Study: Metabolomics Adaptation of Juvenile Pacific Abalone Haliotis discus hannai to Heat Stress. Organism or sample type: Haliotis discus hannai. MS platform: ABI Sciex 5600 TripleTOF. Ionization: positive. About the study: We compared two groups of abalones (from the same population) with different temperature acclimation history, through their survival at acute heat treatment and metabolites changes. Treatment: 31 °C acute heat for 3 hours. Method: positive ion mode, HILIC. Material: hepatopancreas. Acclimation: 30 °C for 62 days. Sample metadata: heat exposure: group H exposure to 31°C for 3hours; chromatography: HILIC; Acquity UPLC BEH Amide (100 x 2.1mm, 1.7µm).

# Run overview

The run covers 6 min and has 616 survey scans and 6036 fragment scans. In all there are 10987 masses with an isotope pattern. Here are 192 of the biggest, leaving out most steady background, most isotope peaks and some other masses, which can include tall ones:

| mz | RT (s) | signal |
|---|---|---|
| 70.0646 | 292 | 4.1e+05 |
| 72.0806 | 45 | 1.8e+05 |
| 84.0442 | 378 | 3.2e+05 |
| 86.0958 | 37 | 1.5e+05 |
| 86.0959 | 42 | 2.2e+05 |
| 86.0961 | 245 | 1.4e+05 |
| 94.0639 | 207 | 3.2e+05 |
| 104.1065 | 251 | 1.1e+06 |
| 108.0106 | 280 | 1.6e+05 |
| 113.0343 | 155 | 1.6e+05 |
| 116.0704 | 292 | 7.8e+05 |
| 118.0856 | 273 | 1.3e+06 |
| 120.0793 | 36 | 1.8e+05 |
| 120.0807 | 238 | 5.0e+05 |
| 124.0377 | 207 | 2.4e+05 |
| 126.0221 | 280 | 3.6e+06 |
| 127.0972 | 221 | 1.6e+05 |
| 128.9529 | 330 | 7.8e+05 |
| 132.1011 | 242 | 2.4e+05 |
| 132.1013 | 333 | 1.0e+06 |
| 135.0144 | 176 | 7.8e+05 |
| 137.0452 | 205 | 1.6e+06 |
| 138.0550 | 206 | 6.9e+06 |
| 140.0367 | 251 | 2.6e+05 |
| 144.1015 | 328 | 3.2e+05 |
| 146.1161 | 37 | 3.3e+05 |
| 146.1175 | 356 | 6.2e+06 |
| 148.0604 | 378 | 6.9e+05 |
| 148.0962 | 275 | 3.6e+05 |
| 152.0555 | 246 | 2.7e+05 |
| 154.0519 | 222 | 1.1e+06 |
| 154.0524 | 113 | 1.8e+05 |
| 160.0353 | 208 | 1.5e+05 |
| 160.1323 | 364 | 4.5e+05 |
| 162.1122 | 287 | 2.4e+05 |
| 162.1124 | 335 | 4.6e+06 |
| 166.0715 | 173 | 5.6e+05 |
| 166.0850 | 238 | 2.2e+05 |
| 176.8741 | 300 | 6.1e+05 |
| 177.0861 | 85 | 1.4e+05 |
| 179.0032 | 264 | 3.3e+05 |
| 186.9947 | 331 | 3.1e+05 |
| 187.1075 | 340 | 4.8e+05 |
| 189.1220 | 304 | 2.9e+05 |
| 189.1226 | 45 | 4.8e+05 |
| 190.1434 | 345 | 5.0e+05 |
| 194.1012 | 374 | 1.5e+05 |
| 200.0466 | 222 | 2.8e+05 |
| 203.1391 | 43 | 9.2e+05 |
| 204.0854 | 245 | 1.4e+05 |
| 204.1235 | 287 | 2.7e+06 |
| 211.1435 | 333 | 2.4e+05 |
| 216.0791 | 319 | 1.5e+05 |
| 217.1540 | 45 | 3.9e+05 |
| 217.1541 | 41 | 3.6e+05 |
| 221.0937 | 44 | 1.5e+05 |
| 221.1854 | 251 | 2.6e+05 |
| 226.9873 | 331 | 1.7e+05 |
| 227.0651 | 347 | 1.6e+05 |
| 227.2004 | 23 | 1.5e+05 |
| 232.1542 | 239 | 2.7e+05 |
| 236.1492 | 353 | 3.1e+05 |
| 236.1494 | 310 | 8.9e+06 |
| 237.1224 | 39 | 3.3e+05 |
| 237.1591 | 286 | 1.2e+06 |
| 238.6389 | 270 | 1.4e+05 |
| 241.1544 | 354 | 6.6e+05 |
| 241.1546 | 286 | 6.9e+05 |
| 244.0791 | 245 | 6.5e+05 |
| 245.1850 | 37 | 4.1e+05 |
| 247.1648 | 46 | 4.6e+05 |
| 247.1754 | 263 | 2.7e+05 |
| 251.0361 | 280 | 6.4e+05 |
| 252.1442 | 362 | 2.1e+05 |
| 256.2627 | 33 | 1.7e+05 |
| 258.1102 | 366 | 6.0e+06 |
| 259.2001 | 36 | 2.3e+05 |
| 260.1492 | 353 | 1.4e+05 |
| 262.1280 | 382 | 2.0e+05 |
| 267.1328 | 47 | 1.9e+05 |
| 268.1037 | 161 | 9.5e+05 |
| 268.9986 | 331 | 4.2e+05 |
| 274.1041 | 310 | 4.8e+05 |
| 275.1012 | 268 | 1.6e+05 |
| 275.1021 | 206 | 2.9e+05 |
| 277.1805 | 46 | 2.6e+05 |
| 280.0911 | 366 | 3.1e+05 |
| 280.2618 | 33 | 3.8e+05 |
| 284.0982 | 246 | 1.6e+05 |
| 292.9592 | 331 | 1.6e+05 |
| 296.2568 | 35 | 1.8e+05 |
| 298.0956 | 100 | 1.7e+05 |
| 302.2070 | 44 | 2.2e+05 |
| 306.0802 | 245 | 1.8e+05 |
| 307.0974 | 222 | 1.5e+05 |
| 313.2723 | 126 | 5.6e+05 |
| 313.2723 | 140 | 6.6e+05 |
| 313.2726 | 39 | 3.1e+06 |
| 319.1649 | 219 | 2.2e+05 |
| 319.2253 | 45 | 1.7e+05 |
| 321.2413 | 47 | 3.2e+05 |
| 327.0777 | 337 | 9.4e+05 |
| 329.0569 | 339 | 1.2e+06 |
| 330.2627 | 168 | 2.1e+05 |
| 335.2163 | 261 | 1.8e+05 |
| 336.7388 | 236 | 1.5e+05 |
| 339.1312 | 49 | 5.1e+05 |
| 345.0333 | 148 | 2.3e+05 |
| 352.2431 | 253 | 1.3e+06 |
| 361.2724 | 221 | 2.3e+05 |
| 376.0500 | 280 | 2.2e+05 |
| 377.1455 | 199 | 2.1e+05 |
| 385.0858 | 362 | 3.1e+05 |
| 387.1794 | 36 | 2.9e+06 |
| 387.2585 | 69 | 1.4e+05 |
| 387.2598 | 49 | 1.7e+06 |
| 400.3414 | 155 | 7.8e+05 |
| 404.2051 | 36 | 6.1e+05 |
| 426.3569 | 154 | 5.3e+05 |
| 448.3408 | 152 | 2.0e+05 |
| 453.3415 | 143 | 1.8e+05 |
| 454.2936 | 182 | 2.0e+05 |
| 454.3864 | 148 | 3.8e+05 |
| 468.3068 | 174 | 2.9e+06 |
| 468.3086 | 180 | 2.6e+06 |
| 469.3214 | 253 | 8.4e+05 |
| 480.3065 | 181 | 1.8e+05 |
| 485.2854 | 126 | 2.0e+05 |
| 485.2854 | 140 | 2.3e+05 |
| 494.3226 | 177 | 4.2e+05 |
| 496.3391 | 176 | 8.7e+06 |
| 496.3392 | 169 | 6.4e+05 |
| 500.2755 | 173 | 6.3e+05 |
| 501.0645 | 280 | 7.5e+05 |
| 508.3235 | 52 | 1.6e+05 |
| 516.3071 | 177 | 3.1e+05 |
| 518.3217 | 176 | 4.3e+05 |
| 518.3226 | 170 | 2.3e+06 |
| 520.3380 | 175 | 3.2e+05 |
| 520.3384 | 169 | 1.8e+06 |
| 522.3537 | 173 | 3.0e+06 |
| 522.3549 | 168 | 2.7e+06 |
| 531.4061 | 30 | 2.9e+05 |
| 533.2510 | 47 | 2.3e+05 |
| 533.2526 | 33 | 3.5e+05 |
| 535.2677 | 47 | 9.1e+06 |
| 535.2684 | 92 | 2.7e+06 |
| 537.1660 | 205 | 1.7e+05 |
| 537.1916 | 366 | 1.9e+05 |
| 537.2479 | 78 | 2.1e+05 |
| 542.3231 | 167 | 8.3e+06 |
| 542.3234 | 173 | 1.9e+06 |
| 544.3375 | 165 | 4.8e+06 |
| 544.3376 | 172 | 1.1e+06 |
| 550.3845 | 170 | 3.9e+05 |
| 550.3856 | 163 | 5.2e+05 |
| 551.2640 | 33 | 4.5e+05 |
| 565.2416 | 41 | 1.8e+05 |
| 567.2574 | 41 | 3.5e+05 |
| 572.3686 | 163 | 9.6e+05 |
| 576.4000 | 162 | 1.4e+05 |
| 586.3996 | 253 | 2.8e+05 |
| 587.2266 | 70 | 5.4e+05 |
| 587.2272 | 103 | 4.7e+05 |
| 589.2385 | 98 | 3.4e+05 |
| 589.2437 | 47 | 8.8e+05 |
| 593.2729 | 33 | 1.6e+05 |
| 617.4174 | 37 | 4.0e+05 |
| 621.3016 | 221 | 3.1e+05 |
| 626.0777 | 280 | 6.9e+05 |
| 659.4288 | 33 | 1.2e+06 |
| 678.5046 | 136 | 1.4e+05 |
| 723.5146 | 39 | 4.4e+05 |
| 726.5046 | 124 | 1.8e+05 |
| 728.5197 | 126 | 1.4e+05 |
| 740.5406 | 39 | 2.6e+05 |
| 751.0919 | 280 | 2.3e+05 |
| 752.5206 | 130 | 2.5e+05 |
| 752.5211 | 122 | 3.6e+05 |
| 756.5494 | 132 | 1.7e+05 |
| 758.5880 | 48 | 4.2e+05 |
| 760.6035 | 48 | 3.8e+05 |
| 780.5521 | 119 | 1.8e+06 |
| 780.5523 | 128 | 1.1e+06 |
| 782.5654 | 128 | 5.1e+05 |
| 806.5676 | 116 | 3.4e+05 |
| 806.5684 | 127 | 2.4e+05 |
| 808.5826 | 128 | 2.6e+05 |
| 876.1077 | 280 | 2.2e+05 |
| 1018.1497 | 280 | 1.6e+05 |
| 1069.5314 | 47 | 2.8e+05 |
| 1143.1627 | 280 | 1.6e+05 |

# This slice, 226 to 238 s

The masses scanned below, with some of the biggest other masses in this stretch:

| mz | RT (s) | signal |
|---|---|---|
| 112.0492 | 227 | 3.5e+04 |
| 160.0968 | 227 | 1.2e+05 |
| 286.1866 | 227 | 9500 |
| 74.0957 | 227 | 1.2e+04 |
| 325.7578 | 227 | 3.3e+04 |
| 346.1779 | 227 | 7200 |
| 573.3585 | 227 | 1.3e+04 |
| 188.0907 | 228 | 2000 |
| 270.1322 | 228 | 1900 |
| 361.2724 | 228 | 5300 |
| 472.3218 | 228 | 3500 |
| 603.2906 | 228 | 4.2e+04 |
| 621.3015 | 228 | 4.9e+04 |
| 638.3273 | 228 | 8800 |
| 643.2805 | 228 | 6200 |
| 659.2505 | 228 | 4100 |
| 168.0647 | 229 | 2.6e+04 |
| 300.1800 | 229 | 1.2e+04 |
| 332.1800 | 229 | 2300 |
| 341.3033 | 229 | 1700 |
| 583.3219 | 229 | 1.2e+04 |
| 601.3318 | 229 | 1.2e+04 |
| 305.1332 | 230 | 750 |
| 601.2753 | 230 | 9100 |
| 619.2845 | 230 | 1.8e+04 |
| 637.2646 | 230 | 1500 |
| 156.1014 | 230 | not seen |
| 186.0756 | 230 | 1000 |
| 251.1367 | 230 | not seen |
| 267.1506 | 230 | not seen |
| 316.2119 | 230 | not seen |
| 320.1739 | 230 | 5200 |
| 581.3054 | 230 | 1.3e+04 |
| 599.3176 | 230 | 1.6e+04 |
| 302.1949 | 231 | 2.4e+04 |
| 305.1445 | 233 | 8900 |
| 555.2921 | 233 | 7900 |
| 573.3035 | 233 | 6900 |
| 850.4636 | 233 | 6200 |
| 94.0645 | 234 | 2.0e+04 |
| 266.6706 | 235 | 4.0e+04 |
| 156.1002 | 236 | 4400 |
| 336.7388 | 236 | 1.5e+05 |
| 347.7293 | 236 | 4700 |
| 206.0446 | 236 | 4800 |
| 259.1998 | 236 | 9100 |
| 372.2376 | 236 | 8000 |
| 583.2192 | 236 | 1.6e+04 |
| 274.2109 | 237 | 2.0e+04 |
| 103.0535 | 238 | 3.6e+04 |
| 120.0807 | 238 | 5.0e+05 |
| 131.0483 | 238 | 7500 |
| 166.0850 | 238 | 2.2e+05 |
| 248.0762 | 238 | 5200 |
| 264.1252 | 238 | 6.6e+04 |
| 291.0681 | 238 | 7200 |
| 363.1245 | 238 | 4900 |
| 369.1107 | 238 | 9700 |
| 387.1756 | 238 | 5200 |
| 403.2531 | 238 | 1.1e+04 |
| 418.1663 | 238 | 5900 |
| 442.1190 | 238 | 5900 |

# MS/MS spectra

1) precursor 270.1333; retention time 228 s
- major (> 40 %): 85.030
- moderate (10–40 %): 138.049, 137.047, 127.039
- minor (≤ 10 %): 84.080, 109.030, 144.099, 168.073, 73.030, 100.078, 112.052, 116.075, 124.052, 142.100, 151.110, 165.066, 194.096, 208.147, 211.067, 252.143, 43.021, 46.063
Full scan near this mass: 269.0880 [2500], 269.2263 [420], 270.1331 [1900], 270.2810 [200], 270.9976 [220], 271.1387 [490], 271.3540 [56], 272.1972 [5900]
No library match. Candidate ion formulas, none certain: C13H20NO5+ 0.70. If right, neutral C13H19NO5, [M+H]+. Assuming C13H20NO5+: assigned product ions: 137.047 C4H9O5+, 127.039 C6H7O3+, 109.030 C6H5O2+, 85.030 C4H5O2+, 84.080 C5H10N+.

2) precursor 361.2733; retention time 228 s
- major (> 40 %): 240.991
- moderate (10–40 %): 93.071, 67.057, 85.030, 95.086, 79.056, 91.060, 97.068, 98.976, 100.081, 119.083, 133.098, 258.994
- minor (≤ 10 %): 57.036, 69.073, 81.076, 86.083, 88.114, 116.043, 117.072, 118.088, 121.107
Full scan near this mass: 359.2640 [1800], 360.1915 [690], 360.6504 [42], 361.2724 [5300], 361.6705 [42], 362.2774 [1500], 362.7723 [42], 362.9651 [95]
Ion formula probably C23H37O3+. Some main peaks are unassigned, so the spectrum may be mixed.

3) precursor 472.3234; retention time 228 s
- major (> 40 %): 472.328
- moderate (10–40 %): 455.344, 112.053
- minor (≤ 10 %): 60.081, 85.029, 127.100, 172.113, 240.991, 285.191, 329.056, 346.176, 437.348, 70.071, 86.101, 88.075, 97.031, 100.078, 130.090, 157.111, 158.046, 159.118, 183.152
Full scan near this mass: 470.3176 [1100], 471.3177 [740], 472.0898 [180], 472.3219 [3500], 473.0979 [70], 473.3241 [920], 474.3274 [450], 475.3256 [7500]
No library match. Formula: undetermined. Low-mass fragments fit 100.078 C5H10NO+, 60.081 C3H10N+.

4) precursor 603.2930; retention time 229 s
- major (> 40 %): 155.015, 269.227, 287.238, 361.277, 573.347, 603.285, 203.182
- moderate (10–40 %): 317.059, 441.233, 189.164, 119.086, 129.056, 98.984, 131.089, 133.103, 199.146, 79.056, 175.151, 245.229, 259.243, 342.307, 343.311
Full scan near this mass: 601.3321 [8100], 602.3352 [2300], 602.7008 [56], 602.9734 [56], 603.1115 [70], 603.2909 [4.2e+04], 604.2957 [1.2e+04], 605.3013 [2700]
Ion formula probably C29H48O11P+. (p = 0.73).
Assigned peaks: m/z 361.277 C23H37O3+ | m/z 317.059 C16H14O5P+ | m/z 287.238 C20H31O+ | m/z 269.227 C20H29+ | m/z 259.243 C19H31+ | m/z 245.229 C18H29+ | m/z 203.182 C15H23+ | m/z 189.164 C14H21+ | m/z 175.151 C13H19+ | m/z 133.103 C10H13+ | m/z 129.056 C6H9O3+ | m/z 119.086 C9H11+ | m/z 98.984 H4O4P+ | m/z 79.056 C6H7+

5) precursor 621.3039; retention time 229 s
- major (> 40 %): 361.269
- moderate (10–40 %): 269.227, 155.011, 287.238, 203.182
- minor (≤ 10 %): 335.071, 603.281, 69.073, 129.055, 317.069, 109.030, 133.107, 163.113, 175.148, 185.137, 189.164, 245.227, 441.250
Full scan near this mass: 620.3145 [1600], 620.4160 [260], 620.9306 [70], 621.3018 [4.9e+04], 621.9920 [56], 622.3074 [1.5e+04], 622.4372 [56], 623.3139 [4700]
A weak lead: LPI 20:4, C29H49O12P, [M+H]+. (p = 0.62).
Assigned peaks: m/z 317.069 C16H13O7+ | m/z 287.238 C20H31O+ | m/z 269.227 C20H29+ | m/z 203.182 C15H23+ | m/z 155.011 C3H8O5P+ | m/z 129.055 C6H9O3+

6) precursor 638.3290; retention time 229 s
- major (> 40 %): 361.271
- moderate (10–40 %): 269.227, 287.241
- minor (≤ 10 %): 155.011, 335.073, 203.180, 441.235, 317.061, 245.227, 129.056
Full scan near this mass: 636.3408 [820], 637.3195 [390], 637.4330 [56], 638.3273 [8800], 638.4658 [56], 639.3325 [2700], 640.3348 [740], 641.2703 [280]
Elutes with scan 5, and together they fit one molecule, C29H49O12P, as [M+H]+ there and [M+NH4]+ here. Probably LPI 20:4, C29H49O12P, as [M+NH4]+. (p = 0.73).
Assigned peaks: m/z 287.241 C20H31O+ | m/z 269.227 C20H29+ | m/z 203.180 C15H23+ | m/z 155.011 C3H8O5P+

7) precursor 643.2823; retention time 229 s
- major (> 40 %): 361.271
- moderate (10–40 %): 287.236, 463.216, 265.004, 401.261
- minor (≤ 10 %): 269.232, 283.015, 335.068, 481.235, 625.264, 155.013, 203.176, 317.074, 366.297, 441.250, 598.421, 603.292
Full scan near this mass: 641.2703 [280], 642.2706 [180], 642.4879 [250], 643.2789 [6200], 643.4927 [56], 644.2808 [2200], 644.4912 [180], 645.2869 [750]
Appears at about the same time as scan 6, and the two masses fit one molecule, C29H49O12P, as [M+NH4]+ there and [M+Na]+ here. A weak lead: LPI 20:4, C29H49O12P, [M+Na]+. Another ion of the same compound would help confirm this. (p = 0.62).
Assigned peaks: m/z 481.235 C23H39NaO7P+ | m/z 287.236 C18H32NaO+

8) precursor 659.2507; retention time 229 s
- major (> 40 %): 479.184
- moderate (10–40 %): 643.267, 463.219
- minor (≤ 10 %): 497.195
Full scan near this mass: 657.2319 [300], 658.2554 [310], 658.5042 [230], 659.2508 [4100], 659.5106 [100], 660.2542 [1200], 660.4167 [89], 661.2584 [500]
Formula only (level 4): C32H39FN4O8S, [M+H]+.

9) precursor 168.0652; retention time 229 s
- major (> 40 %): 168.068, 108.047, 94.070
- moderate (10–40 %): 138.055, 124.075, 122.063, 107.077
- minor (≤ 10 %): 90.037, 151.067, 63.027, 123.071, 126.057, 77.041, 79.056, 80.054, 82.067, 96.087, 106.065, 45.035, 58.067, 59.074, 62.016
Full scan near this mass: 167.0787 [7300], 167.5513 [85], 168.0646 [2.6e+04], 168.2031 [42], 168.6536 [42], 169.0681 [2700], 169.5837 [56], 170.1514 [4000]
Ion formula probably C8H10NO3+. This spectrum alone may not be enough to confirm it. (p = 0.59).
Assigned peaks: m/z 168.068 C8H10NO3+ precursor | m/z 138.055 C7H8NO2+ | m/z 126.057 C6H8NO2+ | m/z 122.063 C7H8NO+ | m/z 108.047 C6H6NO+ | m/z 106.065 C7H8N+ | m/z 82.067 C5H8N+ | m/z 79.056 C6H7+
Structure candidates for C8H9NO3 [M+H]+, most likely first: Pyridoxal, Cc1ncc(CO)c(C=O)c1O, p=15% | 3-hydroxy-5-(hydroxymethyl)-4-methylpyridine-2-carbaldehyde, Cc1c(CO)cnc(C=O)c1O, p=5% | other, p=80%

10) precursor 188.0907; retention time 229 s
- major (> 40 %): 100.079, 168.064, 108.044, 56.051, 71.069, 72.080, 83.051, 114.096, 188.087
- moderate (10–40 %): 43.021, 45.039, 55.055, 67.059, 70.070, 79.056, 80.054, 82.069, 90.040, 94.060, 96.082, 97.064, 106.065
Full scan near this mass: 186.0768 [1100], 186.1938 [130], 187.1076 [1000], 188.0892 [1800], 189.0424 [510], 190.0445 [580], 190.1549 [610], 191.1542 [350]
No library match. Formula: undetermined. Low-mass fragments fit 72.080 C4H10N+.

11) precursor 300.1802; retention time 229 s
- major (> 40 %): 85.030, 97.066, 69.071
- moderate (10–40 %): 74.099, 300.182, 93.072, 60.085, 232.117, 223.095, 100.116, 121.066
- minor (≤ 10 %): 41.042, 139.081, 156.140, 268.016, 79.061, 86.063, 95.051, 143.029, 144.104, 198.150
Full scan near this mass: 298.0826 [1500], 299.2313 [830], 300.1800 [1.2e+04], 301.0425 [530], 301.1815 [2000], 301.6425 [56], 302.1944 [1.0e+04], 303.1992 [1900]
Level 3: CAR 8:2;O | C15H25NO5 | [M+H]+.
Assigned peaks: m/z 300.182 C15H26NO5+ precursor | m/z 198.150 C11H20NO2+ | m/z 156.140 C9H18NO+ | m/z 144.104 C7H14NO2+ | m/z 121.066 C8H9O+ | m/z 97.066 C6H9O+ | m/z 95.051 C6H7O+ | m/z 93.072 C7H9+ | m/z 85.030 C4H5O2+ | m/z 69.071 C5H9+

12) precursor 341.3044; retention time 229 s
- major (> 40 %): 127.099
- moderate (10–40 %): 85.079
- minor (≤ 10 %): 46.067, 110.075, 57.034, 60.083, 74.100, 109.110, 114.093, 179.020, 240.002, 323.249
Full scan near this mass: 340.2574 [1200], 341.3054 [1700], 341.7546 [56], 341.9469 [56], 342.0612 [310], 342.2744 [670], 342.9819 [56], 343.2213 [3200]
Ion formula probably C21H41O3+. May be an in-source fragment. Some main peaks are unassigned, so the spectrum may be mixed.

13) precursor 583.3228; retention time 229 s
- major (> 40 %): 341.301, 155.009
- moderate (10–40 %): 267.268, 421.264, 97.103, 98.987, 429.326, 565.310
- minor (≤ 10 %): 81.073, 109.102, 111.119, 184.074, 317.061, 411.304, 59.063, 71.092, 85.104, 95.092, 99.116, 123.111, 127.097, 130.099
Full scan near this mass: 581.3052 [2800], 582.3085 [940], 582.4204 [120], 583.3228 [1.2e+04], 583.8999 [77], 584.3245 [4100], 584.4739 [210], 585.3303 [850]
Probably LPI 18:0, C27H53O12P, as [M+H-H2O]+. (p = 0.75).
Assigned peaks: m/z 429.326 C24H45O6+ | m/z 421.264 C24H37O6+ | m/z 411.304 C24H44O3P+ | m/z 267.268 C18H35O+ | m/z 109.102 C8H13+ | m/z 97.103 C7H13+

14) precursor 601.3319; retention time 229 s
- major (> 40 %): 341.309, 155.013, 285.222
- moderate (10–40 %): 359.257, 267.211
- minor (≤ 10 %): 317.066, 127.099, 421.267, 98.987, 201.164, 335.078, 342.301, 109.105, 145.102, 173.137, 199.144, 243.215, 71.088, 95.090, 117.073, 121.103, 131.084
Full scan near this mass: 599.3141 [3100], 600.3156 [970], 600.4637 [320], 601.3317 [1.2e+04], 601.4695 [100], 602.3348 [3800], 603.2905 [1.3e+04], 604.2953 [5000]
Probably LPI 18:0, C27H53O12P, as [M+H]+. (p = 0.75).
Assigned peaks: m/z 341.309 C21H41O3+ | m/z 335.078 C9H20O11P+ | m/z 285.222 C20H29O+ | m/z 243.215 C18H27+ | m/z 201.164 C15H21+ | m/z 145.102 C11H13+

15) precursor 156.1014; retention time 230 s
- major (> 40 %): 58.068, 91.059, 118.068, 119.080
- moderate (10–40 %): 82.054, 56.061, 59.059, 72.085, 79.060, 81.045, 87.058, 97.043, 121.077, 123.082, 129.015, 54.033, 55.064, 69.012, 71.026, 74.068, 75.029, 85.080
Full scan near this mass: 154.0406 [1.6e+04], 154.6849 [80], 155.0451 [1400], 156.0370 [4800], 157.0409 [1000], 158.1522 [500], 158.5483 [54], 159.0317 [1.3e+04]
Ion formula probably C8H14NO2+. Some main peaks are unassigned, so the spectrum may be mixed.

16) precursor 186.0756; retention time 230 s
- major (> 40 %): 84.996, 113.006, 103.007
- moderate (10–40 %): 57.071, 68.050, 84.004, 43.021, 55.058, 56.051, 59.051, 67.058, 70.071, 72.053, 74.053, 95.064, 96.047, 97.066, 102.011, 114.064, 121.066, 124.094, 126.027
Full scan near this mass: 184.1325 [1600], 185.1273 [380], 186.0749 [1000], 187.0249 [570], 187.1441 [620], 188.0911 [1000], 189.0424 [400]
Ion formula C8H12NO4+; adduct and structure open. This scan alone may not settle the call. Some main peaks are unassigned, so the spectrum may be mixed.

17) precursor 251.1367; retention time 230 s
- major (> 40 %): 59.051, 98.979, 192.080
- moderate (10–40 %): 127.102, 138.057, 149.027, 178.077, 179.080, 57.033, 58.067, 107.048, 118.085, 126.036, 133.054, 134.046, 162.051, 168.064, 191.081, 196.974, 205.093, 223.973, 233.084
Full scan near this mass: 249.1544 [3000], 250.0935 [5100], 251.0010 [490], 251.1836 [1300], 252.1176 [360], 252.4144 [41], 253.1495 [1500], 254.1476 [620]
Ion formula probably C11H20N2NaO3+. Another ion of the same compound would help confirm this. Some main peaks are unassigned, so the spectrum may be mixed.

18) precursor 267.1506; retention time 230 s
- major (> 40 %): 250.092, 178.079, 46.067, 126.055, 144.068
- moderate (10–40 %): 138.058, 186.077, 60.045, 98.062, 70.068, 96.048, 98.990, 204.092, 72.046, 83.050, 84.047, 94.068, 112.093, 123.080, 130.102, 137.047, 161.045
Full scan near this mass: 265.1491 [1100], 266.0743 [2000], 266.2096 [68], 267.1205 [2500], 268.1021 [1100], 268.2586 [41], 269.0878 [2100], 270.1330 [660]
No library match. Formula: undetermined. Low-mass fragments fit 98.062 C5H8NO+, 84.047 C4H6NO+, 72.046 C3H6NO+, 60.045 C2H6NO+.

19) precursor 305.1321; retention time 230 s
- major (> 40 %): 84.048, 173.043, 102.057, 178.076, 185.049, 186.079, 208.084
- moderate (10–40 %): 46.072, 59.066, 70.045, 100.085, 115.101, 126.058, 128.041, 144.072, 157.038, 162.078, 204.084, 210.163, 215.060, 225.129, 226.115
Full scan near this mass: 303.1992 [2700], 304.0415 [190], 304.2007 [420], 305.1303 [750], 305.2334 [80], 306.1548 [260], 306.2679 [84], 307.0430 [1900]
Ion formula C15H22NaO5+; adduct and structure open. Another ion of the same compound would help confirm this. Some main peaks are unassigned, so the spectrum may be mixed.

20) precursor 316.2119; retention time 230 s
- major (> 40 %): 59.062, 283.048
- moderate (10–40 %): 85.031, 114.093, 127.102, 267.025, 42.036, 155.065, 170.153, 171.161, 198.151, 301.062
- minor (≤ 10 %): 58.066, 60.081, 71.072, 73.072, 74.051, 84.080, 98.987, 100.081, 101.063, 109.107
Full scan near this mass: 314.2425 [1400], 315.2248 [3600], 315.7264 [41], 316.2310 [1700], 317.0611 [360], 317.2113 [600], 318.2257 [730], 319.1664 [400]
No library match. Formula: undetermined. Low-mass fragments fit 84.080 C5H10N+, 60.081 C3H10N+, 59.062 C2H7N2+, 58.066 C3H8N+.

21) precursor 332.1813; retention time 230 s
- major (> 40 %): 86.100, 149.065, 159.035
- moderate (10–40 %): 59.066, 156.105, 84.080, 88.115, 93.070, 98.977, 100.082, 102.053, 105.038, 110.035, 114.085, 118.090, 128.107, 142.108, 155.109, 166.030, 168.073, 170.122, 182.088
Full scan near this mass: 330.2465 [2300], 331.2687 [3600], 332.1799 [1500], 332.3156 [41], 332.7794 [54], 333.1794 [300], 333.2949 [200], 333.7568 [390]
Ion formula probably C14H26N3O6+. This spectrum alone may not be enough to confirm it. Some main peaks are unassigned, so the spectrum may be mixed.

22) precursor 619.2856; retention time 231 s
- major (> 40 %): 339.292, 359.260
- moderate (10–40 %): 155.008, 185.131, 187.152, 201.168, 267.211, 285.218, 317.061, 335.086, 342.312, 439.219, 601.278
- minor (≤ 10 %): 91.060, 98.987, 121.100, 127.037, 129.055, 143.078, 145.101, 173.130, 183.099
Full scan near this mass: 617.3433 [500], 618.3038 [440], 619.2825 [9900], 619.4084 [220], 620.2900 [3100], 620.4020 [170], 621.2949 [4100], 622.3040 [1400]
Probably LPI 20:5, C29H47O12P, as [M+H]+. This scan alone may not settle the call. (p = 0.75).
Assigned peaks: m/z 601.278 C29H46O11P+ | m/z 359.260 C23H35O3+ | m/z 339.292 C21H39O3+ | m/z 129.055 C6H9O3+

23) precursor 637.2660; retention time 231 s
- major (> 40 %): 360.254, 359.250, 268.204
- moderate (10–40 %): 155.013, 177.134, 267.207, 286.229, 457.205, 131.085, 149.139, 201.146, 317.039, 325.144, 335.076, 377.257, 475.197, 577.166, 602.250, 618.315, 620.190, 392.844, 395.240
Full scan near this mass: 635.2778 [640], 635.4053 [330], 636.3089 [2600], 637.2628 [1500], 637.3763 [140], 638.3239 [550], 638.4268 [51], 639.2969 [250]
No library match. Formula: undetermined. Precursor loses C6H12O6 to 457.205.

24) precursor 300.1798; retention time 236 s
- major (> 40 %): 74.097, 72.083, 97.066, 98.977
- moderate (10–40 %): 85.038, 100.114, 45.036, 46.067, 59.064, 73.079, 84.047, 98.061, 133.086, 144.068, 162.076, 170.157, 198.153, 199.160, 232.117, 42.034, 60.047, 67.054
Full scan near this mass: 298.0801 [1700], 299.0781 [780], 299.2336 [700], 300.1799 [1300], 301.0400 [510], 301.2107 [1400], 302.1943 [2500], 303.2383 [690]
Ion formula C15H26NO5+; adduct and structure open. This scan alone may not settle the call.

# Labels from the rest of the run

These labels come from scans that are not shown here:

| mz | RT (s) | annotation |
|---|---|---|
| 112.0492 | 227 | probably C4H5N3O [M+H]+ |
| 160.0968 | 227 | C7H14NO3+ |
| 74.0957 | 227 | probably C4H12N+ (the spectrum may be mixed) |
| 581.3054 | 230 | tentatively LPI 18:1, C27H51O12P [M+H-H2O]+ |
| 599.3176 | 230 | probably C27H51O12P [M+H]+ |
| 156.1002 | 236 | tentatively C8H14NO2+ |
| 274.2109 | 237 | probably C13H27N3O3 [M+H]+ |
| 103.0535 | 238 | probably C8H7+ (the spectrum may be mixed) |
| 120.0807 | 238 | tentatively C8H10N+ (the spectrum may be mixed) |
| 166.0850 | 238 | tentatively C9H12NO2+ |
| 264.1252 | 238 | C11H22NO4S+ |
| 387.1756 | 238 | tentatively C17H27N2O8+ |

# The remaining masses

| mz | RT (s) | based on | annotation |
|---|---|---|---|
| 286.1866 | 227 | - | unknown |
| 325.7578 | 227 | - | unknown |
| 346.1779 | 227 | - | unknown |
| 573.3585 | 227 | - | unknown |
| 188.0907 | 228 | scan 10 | unknown |
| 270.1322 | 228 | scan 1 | unknown |
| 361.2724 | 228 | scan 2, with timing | C23H37O3+, probably an in-source fragment of the molecule that gives 638.3273 (likely LPI 20:4) |
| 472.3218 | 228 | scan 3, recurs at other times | unknown (perhaps background, or a peak's tail) |
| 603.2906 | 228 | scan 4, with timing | probably [M+H-H2O]+ of the molecule that gives 638.3273 (likely LPI 20:4) |
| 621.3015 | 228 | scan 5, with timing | probably [M+H]+ of the molecule that gives 638.3273 (likely LPI 20:4) |
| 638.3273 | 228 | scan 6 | likely LPI 20:4, C29H49O12P [M+NH4]+ |
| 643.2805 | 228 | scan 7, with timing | probably [M+Na]+ of the molecule that gives 638.3273 (likely LPI 20:4) |
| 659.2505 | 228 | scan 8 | probably C32H39FN4O8S [M+H]+ |
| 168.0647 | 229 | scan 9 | tentatively C8H10NO3+ |
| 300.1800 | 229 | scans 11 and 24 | CAR 8:2;O, C15H25NO5 [M+H]+ |
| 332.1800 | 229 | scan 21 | tentatively C14H26N3O6+ (the spectrum may be mixed) |
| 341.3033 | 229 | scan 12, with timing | C21H41O3+, probably an in-source fragment of the molecule that gives 583.3219 (likely LPI 18:0) |
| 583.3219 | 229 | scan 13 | likely LPI 18:0, C27H53O12P [M+H-H2O]+ |
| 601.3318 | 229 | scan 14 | likely LPI 18:0, C27H53O12P [M+H]+ |
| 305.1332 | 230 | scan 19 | probably C15H22NaO5+ (the spectrum may be mixed) |
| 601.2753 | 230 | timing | probably [M+H-H2O]+ of the molecule that gives 619.2845 (likely LPI 20:5) |
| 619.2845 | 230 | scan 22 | likely LPI 20:5, C29H47O12P [M+H]+ |
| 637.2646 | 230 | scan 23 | unknown |
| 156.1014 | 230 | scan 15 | tentatively C8H14NO2+ (the spectrum may be mixed) (not in the survey scan, so doubtful) |
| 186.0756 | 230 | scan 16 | probably C8H12NO4+ (the spectrum may be mixed) |
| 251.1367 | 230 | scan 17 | tentatively C11H20N2NaO3+ (the spectrum may be mixed) (not in the survey scan, so doubtful) |
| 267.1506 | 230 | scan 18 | unknown |
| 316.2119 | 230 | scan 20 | unknown |
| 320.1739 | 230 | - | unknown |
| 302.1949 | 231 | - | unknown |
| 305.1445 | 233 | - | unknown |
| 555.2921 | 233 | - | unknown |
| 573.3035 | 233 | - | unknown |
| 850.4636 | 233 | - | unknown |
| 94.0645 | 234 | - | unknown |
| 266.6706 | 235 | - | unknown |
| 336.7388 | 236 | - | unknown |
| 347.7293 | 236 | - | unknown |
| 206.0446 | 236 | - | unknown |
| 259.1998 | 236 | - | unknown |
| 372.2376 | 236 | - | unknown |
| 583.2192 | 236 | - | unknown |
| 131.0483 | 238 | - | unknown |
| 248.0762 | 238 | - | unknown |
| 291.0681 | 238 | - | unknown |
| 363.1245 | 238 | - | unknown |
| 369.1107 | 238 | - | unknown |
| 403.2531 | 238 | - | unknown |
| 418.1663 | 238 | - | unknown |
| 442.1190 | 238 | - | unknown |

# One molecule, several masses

- At 228 s, 5 masses probably come from one molecule, likely LPI 20:4 (C29H49O12P): 638.3273 [M+NH4]+, 621.3015 [M+H]+, 643.2805 [M+Na]+, 603.2906 [M+H-H2O]+ and 361.2724 fragment.
- At 229 s, 2 masses probably come from one molecule, likely LPI 18:0 (C27H53O12P): 583.3219 [M+H-H2O]+ and 341.3033 fragment.
- At 230 s, 2 masses probably come from one molecule, likely LPI 20:5 (C29H47O12P): 619.2845 [M+H]+ and 601.2753 [M+H-H2O]+.